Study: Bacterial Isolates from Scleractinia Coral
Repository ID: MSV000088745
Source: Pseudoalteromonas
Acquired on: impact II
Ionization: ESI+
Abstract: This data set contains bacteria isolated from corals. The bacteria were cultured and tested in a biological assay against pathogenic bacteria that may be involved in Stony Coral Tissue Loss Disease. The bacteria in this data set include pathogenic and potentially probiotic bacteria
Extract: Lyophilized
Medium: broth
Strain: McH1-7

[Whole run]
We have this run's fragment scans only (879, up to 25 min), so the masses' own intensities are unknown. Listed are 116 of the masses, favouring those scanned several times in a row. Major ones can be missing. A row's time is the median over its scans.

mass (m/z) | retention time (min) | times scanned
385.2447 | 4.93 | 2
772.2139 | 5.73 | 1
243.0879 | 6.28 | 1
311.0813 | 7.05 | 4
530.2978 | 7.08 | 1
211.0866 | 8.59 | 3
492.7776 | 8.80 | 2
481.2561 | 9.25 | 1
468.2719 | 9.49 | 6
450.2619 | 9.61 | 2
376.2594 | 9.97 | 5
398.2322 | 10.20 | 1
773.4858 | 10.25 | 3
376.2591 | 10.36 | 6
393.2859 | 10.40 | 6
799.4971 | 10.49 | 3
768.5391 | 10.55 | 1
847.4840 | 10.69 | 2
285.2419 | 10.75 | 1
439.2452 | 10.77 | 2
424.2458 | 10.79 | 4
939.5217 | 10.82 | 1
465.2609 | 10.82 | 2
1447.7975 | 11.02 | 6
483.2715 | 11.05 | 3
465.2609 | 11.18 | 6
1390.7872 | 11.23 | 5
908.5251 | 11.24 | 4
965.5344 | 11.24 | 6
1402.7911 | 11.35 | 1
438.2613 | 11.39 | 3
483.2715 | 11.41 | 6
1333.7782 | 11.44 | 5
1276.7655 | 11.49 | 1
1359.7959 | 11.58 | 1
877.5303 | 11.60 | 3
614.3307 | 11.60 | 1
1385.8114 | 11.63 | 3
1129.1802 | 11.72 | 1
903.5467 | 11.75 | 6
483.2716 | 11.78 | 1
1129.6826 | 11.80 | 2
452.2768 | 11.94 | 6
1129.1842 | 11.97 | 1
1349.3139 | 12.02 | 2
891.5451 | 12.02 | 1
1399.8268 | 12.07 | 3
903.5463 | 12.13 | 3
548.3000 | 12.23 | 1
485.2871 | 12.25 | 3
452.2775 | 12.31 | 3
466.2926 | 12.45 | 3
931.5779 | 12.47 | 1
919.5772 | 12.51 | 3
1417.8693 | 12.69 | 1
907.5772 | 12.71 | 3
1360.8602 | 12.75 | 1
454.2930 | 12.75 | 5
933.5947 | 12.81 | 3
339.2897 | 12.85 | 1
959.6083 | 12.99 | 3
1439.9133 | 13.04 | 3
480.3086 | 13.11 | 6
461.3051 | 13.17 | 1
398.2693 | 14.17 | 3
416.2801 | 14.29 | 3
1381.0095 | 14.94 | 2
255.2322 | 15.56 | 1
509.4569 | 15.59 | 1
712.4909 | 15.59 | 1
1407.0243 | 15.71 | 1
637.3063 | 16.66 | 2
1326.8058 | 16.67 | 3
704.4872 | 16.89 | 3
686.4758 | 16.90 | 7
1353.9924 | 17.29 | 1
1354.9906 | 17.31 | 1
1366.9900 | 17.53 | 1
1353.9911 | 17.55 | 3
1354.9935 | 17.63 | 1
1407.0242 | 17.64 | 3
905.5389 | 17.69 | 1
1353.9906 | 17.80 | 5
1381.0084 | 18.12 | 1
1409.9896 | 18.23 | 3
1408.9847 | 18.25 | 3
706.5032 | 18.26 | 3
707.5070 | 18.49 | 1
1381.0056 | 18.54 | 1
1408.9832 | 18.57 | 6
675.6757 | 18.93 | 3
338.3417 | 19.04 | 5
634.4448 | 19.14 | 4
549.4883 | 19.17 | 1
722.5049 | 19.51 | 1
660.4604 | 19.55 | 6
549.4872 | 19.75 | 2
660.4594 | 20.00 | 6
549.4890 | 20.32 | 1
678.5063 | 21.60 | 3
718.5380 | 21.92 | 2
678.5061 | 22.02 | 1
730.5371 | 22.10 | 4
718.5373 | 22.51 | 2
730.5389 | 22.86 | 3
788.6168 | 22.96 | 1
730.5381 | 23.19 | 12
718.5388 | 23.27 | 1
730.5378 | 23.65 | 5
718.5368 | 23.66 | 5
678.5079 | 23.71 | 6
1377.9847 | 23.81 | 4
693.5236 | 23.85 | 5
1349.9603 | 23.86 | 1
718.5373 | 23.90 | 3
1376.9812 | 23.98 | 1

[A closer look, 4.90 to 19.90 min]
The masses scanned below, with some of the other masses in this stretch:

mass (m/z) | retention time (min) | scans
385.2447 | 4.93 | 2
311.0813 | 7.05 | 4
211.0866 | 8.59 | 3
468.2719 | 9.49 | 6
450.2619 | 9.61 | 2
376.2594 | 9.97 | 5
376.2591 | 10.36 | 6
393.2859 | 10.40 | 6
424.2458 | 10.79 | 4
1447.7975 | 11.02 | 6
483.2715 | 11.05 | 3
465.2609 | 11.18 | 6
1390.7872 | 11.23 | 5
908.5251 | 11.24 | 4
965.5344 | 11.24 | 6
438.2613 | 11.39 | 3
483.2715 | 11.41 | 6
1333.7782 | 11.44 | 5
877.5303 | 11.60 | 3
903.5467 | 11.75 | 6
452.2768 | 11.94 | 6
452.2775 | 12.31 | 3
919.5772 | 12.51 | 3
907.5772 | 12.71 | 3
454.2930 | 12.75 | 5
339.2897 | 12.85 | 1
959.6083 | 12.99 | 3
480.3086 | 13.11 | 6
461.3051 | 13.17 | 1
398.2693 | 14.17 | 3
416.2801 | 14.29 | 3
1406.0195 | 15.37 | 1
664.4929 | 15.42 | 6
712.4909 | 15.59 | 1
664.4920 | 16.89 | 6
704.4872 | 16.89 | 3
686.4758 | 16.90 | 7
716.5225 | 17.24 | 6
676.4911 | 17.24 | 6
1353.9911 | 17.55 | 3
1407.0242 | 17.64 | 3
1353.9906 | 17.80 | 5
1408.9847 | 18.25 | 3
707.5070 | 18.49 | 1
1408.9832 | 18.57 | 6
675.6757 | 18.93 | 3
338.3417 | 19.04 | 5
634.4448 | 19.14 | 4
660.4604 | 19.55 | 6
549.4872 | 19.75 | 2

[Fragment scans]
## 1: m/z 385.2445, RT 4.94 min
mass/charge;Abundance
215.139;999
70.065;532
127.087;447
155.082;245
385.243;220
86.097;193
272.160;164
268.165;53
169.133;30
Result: C18H33N4O5+; most likely C18H32N4O5 as [M+H]+. No structure assigned. Estimated probability 1.00. Likely class: Polypeptides.
Candidates for C18H32N4O5 [M+H]+, with the chance of each:
  CC(C)CC(N)C(=O)NCC(=O)N1CCCC1C(=O)NC(C(=O)O)C(C)C (in silico), p=0.11
  CCC(C)C(N)C(=O)NCC(=O)N1CCCC1C(=O)NC(C(=O)O)C(C)C (in silico), p=0.09
  not listed, p=0.80
Peaks:
  385.243 C18H33N4O5+ (precursor)
  272.160 C12H22N3O4+
  268.165 C13H22N3O3+
  215.139 C10H19N2O3+
  155.082 C7H11N2O2+
  127.087 C6H11N2O+
  86.097 C5H12N+
  70.065 C4H8N+

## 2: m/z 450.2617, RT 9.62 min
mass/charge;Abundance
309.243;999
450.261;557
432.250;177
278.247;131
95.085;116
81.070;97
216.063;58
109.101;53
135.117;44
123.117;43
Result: Fragments are those of a lysophosphatidylethanolamine. Mass fits LPE 16:2, C21H40NO7P, as [M+H]+.
Peaks:
  450.261 C21H41NO7P+ (precursor)
  432.250 C21H39NO6P+ loss of H2O
  309.243 C19H33O3+
  278.247 C18H32NO+
  216.063 C5H15NO6P+
  123.117 C9H15+
  109.101 C8H13+
  95.085 C7H11+
  81.070 C6H9+

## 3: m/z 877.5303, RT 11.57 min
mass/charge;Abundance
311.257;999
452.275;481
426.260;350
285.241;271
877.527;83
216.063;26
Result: Best ion formula, uncertain: C40H74N7O14+. What was isolated is the M+1 isotope of that ion. Estimated probability 0.67.

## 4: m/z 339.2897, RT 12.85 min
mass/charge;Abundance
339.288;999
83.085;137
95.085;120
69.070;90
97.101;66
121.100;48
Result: Ion formula C21H39O3+; adduct and structure open. Estimated probability 1.00.
Peaks:
  339.288 C21H39O3+ (precursor)
  121.100 C9H13+
  97.101 C7H13+
  95.085 C7H11+
  83.085 C6H11+
  69.070 C5H9+

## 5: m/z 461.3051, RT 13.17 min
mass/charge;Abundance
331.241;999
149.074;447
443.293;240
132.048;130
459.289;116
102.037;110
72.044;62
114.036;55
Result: Tentative formulas, best first: C23H45N2O5S+, score 0.13. Neutral losses: H2O to 443.293. By mass alone: 72.044 C3H6NO+.

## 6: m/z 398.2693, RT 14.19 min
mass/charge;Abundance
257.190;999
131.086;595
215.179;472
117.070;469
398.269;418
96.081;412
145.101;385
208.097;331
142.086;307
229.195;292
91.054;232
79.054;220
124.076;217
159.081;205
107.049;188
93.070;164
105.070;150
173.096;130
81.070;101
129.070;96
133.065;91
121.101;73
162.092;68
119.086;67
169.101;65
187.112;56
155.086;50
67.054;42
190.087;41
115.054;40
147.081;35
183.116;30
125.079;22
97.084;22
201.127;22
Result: Ion formula C25H36NO3+; adduct and structure open. Estimated probability 1.00. Likely class: Carboxylic acids and derivatives.
Candidates, with the chance of each:
  CCCCCCCC=CC=CC=CC=CC=CC(=O)NC1=CC(C)(CC)OC1=O as [M+H]+ (in silico), p=0.11
  Korormicin, CCCCCCCCC1OC1CC=CC=CC(O)CC(=O)NC1=CC(C)(CC)OC1=O as [M+H-2H2O]+, p=0.08
  not listed, p=0.81
Peaks:
  398.269 C25H36NO3+ (precursor)
  257.190 C18H25O+
  229.195 C17H25+
  215.179 C16H23+
  208.097 C11H14NO3+
  187.112 C13H15O+
  173.096 C12H13O+
  169.101 C13H13+
  162.092 C10H12NO+
  159.081 C11H11O+
  155.086 C12H11+
  145.101 C11H13+
  142.086 C7H12NO2+
  133.065 C9H9O+
  131.086 C10H11+
  129.070 C10H9+
  124.076 C7H10NO+
  121.101 C9H13+
  119.086 C9H11+
  117.070 C9H9+
  107.049 C7H7O+
  105.070 C8H9+
  96.081 C6H10N+
  93.070 C7H9+
  91.054 C7H7+
  81.070 C6H9+
  79.054 C6H7+
  67.054 C5H7+

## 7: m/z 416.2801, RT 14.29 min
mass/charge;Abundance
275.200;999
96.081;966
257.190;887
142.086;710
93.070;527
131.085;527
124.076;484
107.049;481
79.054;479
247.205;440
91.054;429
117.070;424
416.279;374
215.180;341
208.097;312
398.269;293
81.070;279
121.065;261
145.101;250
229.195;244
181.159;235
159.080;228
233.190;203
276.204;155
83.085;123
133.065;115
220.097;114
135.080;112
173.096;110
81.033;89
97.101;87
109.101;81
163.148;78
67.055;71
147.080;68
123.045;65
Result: Ion formula C25H38NO4+; adduct and structure open. Estimated probability 1.00. Likely class: Carboxylic acids and derivatives.
Candidates, with the chance of each:
  Korormicin, CCCCCCCCC1OC1CC=CC=CC(O)CC(=O)NC1=CC(C)(CC)OC1=O as [M+H-H2O]+, p=0.14
  CCCCCCCCC1OC1CC=CC=CC=CC(=O)NC1=CC(C)(CC)OC1=O as [M+H]+ (in silico), p=0.04
  not listed, p=0.82
Peaks:
  416.279 C25H38NO4+ (precursor)
  398.269 C25H36NO3+ loss of H2O
  275.200 C18H27O2+
  257.190 C18H25O+
  247.205 C17H27O+
  233.190 C16H25O+
  229.195 C17H25+
  220.097 C12H14NO3+
  215.180 C16H23+
  208.097 C11H14NO3+
  181.159 C12H21O+
  173.096 C12H13O+
  163.148 C12H19+
  159.080 C11H11O+
  147.080 C10H11O+
  145.101 C11H13+
  142.086 C7H12NO2+
  135.080 C9H11O+
  133.065 C9H9O+
  131.085 C10H11+
  124.076 C7H10NO+
  123.045 C7H7O2+
  121.065 C8H9O+
  117.070 C9H9+
  109.101 C8H13+
  107.049 C7H7O+
  97.101 C7H13+
  96.081 C6H10N+
  93.070 C7H9+
  91.054 C7H7+
  83.085 C6H11+
  81.070 C6H9+
  81.033 C5H5O+
  79.054 C6H7+
  67.055 C5H7+

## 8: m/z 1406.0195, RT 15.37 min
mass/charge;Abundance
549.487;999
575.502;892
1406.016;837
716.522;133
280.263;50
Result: Best ion formula, uncertain: C74H148N2NaO16P2+. This ion alone may not settle the call. Much of the strong signal is not assigned to this ion.

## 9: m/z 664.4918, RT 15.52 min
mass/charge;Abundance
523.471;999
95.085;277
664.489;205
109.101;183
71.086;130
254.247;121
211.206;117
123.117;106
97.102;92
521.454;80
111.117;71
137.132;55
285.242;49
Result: phosphatidylethanolamine; PE 30:0; C35H70NO8P; [M+H]+.
Peaks:
  664.489 C35H71NO8P+ (precursor)
  523.471 C33H63O4+
  521.454 C33H61O4+
  285.242 C17H33O3+
  254.247 C16H32NO+
  211.206 C14H27O+
  137.132 C10H17+
  123.117 C9H15+
  111.117 C8H15+
  109.101 C8H13+
  97.102 C7H13+
  95.085 C7H11+
  71.086 C5H11+

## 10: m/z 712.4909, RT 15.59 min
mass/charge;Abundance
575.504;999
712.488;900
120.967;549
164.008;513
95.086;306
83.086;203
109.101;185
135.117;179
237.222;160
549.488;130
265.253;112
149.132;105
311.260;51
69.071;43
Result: C37H72NNaO8P+; most likely C37H72NO8P as [M+Na]+. No structure assigned. Estimated probability 0.97. Likely class: Glycerophospholipids.
Peaks:
  712.488 C37H72NNaO8P+ (precursor)
  549.488 C35H65O4+
  265.253 C18H33O+
  237.222 C16H29O+
  164.008 C2H8NNaO4P+
  149.132 C11H17+
  109.101 C8H13+
  95.086 C7H11+
  83.086 C6H11+
  69.071 C5H9+

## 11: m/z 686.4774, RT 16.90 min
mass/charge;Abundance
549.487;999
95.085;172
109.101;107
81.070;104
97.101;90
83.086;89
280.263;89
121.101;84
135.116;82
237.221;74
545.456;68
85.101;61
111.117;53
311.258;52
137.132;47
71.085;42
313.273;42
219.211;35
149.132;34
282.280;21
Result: Best ion formula, uncertain: C37H69NO8P+. Estimated probability 0.89. Likely class: Glycerophospholipids.
Peaks:
  549.487 C35H65O4+
  545.456 C35H61O4+
  313.273 C19H37O3+
  311.258 C19H35O3+
  280.263 C18H34NO+
  237.221 C16H29O+
  137.132 C10H17+
  121.101 C9H13+
  111.117 C8H15+
  109.101 C8H13+
  97.101 C7H13+
  95.085 C7H11+
  85.101 C6H13+
  83.086 C6H11+
  81.070 C6H9+
  71.085 C5H11+

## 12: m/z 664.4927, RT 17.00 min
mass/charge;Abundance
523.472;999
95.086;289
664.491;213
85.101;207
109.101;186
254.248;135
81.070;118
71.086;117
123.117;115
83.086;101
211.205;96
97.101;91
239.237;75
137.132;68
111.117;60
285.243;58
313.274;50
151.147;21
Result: Level 3: PE 30:0 | C35H70NO8P | [M+H]+.
Peaks:
  664.491 C35H71NO8P+ (precursor)
  523.472 C33H63O4+
  313.274 C19H37O3+
  285.243 C17H33O3+
  254.248 C16H32NO+
  239.237 C16H31O+
  211.205 C14H27O+
  137.132 C10H17+
  123.117 C9H15+
  111.117 C8H15+
  109.101 C8H13+
  97.101 C7H13+
  95.086 C7H11+
  85.101 C6H13+
  83.086 C6H11+
  81.070 C6H9+
  71.086 C5H11+

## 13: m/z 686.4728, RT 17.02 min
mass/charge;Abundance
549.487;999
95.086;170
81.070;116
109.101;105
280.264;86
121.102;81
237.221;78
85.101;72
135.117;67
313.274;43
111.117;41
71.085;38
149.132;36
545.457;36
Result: [M+Na]+ of PE 30:0, C35H70NO8P. This ion alone may not settle the call. Estimated probability 0.92.
Peaks:
  313.274 C19H37O3+
  280.264 C18H34NO+
  237.221 C16H29O+
  121.102 C9H13+
  111.117 C8H15+
  109.101 C8H13+
  95.086 C7H11+
  85.101 C6H13+
  81.070 C6H9+

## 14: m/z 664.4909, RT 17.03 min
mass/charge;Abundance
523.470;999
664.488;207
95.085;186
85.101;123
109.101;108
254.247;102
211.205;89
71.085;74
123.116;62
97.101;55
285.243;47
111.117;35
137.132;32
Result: phosphatidylethanolamine; PE 30:0; C35H70NO8P; [M+H]+.
Peaks:
  664.488 C35H71NO8P+ (precursor)
  523.470 C33H63O4+
  285.243 C17H33O3+
  254.247 C16H32NO+
  211.205 C14H27O+
  123.116 C9H15+
  109.101 C8H13+
  97.101 C7H13+
  95.085 C7H11+
  85.101 C6H13+
  71.085 C5H11+

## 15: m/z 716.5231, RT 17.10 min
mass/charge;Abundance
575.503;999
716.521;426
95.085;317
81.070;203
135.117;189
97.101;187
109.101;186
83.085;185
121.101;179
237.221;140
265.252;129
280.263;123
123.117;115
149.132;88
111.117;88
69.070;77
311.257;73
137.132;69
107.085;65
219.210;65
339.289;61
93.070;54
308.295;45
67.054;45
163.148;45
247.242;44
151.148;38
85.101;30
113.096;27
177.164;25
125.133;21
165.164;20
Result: phosphatidylethanolamine; PE 34:2; C39H74NO8P; [M+H]+.
Peaks:
  716.521 C39H75NO8P+ (precursor)
  575.503 C37H67O4+
  339.289 C21H39O3+
  311.257 C19H35O3+
  308.295 C20H38NO+
  280.263 C18H34NO+
  265.252 C18H33O+
  247.242 C18H31+
  237.221 C16H29O+
  219.210 C16H27+
  163.148 C12H19+
  149.132 C11H17+
  137.132 C10H17+
  123.117 C9H15+
  121.101 C9H13+
  111.117 C8H15+
  109.101 C8H13+
  107.085 C8H11+
  97.101 C7H13+
  95.085 C7H11+
  93.070 C7H9+
  83.085 C6H11+
  81.070 C6H9+
  69.070 C5H9+
  67.054 C5H7+

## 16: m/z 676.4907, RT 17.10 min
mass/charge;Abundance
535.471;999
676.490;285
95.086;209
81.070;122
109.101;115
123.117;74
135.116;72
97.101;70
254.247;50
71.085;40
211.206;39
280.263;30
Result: [M+H]+ of PE 31:1, C36H70NO8P (rule-based lipid annotation).
Peaks:
  676.490 C36H71NO8P+ (precursor)
  535.471 C34H63O4+
  254.247 C16H32NO+
  123.117 C9H15+
  109.101 C8H13+
  97.101 C7H13+
  95.086 C7H11+
  81.070 C6H9+

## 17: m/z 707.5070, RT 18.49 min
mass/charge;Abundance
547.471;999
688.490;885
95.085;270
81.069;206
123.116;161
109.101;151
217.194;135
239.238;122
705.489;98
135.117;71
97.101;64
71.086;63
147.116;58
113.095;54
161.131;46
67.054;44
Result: Tentative formulas, best first: C39H72NaO9+, score 0.60; C41H71O9+, score 0.14. Top candidate: [M+Na]+ of C39H72O9. Assuming C39H72NaO9+: fragment formulas: 547.471 C35H63O4+, 239.238 C16H31O+, 217.194 C16H25+, 147.116 C11H15+, 123.116 C9H15+, 113.095 C7H13O+, 109.101 C8H13+, 97.101 C7H13+, 95.085 C7H11+, 81.069 C6H9+, 71.086 C5H11+, 67.054 C5H7+.

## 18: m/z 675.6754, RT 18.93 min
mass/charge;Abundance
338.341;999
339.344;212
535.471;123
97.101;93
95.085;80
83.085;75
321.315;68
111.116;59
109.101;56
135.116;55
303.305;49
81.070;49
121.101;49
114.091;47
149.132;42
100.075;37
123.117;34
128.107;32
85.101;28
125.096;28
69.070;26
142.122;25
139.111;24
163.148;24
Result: Ion formula C44H87N2O2+; adduct and structure open. Estimated probability 0.99. Likely class: Fatty Acyls.
Peaks:
  338.341 C22H44NO+
  321.315 C22H41O+
  303.305 C22H39+
  149.132 C11H17+
  121.101 C9H13+
  114.091 C6H12NO+
  111.116 C8H15+
  109.101 C8H13+
  97.101 C7H13+
  95.085 C7H11+
  83.085 C6H11+
  81.070 C6H9+

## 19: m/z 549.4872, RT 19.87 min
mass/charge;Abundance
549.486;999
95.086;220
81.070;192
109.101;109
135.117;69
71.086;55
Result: Best ion formula, uncertain: C35H65O4+. Estimated probability 0.53.
Peaks:
  549.486 C35H65O4+ (precursor)
  109.101 C8H13+
  95.086 C7H11+
  81.070 C6H9+
  71.086 C5H11+

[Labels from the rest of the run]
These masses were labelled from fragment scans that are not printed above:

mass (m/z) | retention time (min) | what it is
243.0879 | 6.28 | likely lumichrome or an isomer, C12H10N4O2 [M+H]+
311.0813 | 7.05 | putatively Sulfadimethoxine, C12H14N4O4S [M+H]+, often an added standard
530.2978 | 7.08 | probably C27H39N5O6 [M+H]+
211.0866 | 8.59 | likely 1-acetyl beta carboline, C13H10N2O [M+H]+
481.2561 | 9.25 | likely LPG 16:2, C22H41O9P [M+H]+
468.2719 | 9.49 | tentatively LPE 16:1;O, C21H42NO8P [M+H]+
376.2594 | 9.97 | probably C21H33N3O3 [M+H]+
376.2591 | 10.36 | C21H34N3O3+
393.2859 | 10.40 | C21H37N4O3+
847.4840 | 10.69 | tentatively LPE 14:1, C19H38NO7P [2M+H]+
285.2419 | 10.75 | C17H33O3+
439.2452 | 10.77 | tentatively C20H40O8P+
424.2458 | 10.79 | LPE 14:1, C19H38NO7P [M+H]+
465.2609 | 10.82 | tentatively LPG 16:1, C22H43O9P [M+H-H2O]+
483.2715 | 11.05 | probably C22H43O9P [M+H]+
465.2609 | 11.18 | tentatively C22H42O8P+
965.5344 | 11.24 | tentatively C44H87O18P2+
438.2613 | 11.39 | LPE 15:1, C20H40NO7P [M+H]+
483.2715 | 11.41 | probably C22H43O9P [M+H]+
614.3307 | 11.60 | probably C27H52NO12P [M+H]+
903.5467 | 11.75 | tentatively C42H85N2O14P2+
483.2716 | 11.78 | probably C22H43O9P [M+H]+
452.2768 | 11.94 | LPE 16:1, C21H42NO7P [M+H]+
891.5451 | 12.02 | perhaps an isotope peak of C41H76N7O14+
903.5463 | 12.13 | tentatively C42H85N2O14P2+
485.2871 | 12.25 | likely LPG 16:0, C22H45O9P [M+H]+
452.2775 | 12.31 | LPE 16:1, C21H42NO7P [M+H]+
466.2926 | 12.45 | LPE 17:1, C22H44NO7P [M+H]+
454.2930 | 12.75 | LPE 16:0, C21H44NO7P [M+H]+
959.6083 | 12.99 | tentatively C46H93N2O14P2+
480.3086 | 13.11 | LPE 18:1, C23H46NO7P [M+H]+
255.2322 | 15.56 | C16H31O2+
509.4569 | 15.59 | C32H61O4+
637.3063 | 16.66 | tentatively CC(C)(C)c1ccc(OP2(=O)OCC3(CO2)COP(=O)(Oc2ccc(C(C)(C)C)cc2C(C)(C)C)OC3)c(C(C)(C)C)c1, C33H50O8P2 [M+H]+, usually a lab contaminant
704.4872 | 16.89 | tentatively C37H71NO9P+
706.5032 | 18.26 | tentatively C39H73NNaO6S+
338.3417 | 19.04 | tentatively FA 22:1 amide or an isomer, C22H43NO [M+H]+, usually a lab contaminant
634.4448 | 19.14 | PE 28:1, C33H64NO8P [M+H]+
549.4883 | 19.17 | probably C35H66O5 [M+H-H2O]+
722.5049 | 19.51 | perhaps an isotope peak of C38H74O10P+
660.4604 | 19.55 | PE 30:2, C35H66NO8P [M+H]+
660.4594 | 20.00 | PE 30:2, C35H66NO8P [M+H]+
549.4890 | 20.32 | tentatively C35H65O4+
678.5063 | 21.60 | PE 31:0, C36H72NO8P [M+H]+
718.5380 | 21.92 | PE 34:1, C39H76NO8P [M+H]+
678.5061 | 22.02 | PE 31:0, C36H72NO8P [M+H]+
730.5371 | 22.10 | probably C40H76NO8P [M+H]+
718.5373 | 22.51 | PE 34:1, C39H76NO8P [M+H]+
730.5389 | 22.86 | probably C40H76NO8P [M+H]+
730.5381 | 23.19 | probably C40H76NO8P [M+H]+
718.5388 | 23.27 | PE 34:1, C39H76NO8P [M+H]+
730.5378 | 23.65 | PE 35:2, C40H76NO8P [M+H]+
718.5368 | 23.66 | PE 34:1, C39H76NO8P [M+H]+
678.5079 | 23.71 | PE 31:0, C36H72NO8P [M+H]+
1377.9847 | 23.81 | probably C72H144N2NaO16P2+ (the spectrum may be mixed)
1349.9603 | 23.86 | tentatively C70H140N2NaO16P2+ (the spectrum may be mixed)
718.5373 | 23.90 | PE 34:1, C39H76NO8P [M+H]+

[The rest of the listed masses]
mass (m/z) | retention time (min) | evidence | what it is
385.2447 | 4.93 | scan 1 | probably C18H32N4O5 [M+H]+
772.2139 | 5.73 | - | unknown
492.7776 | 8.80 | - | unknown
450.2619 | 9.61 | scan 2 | LPE 16:2, C21H40NO7P [M+H]+
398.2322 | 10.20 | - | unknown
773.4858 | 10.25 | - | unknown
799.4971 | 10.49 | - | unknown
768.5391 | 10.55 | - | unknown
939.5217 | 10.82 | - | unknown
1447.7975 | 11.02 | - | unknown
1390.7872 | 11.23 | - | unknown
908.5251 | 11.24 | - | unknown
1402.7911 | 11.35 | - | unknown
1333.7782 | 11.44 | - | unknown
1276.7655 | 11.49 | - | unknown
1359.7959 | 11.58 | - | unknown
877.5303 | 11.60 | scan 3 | perhaps an isotope peak of C40H74N7O14+
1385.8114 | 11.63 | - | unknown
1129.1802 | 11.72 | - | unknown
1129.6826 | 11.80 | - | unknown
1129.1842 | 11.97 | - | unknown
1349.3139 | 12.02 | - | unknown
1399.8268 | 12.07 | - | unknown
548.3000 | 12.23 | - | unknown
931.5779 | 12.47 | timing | probably [2M+H]+ of the molecule that gives 466.2926 (LPE 17:1)
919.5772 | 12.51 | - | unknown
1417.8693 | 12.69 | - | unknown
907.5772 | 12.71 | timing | probably [2M+H]+ of the molecule that gives 454.2930 (LPE 16:0)
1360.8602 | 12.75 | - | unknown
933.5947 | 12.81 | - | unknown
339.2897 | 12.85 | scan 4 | C21H39O3+
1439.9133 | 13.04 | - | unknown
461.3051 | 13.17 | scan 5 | unknown
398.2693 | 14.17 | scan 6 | C25H36NO3+
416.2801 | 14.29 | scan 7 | C25H38NO4+
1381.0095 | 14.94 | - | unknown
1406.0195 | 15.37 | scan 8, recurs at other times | tentatively C74H148N2NaO16P2+ (the spectrum may be mixed) (perhaps background, or a peak's tail)
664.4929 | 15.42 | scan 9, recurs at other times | PE 30:0, C35H70NO8P [M+H]+ (perhaps background, or a peak's tail)
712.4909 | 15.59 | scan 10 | probably C37H72NO8P [M+Na]+
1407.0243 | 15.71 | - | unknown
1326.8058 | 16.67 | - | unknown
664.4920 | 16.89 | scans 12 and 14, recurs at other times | PE 30:0, C35H70NO8P [M+H]+ (perhaps background, or a peak's tail)
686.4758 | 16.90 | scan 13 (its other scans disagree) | likely PE 30:0, C35H70NO8P [M+Na]+
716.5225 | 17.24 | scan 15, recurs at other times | PE 34:2, C39H74NO8P [M+H]+ (perhaps background, or a peak's tail)
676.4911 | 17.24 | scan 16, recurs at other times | PE 31:1, C36H70NO8P [M+H]+ (perhaps background, or a peak's tail)
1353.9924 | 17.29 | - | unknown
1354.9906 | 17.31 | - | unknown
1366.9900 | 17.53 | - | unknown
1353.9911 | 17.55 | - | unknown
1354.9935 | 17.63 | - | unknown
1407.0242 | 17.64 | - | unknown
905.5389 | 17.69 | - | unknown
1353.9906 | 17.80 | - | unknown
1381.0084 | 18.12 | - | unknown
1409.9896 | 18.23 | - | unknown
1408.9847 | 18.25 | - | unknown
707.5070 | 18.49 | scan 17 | unknown
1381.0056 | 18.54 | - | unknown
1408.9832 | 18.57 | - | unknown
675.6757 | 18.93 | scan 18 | C44H87N2O2+
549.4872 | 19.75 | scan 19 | tentatively C35H65O4+
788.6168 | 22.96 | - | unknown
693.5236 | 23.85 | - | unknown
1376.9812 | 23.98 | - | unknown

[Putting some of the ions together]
- At 12.45 min, 2 masses probably come from one molecule, LPE 17:1 (C22H44NO7P): 466.2926 [M+H]+ and 931.5779 [2M+H]+.
- At 12.75 min, 2 masses probably come from one molecule, LPE 16:0 (C21H44NO7P): 454.2930 [M+H]+ and 907.5772 [2M+H]+.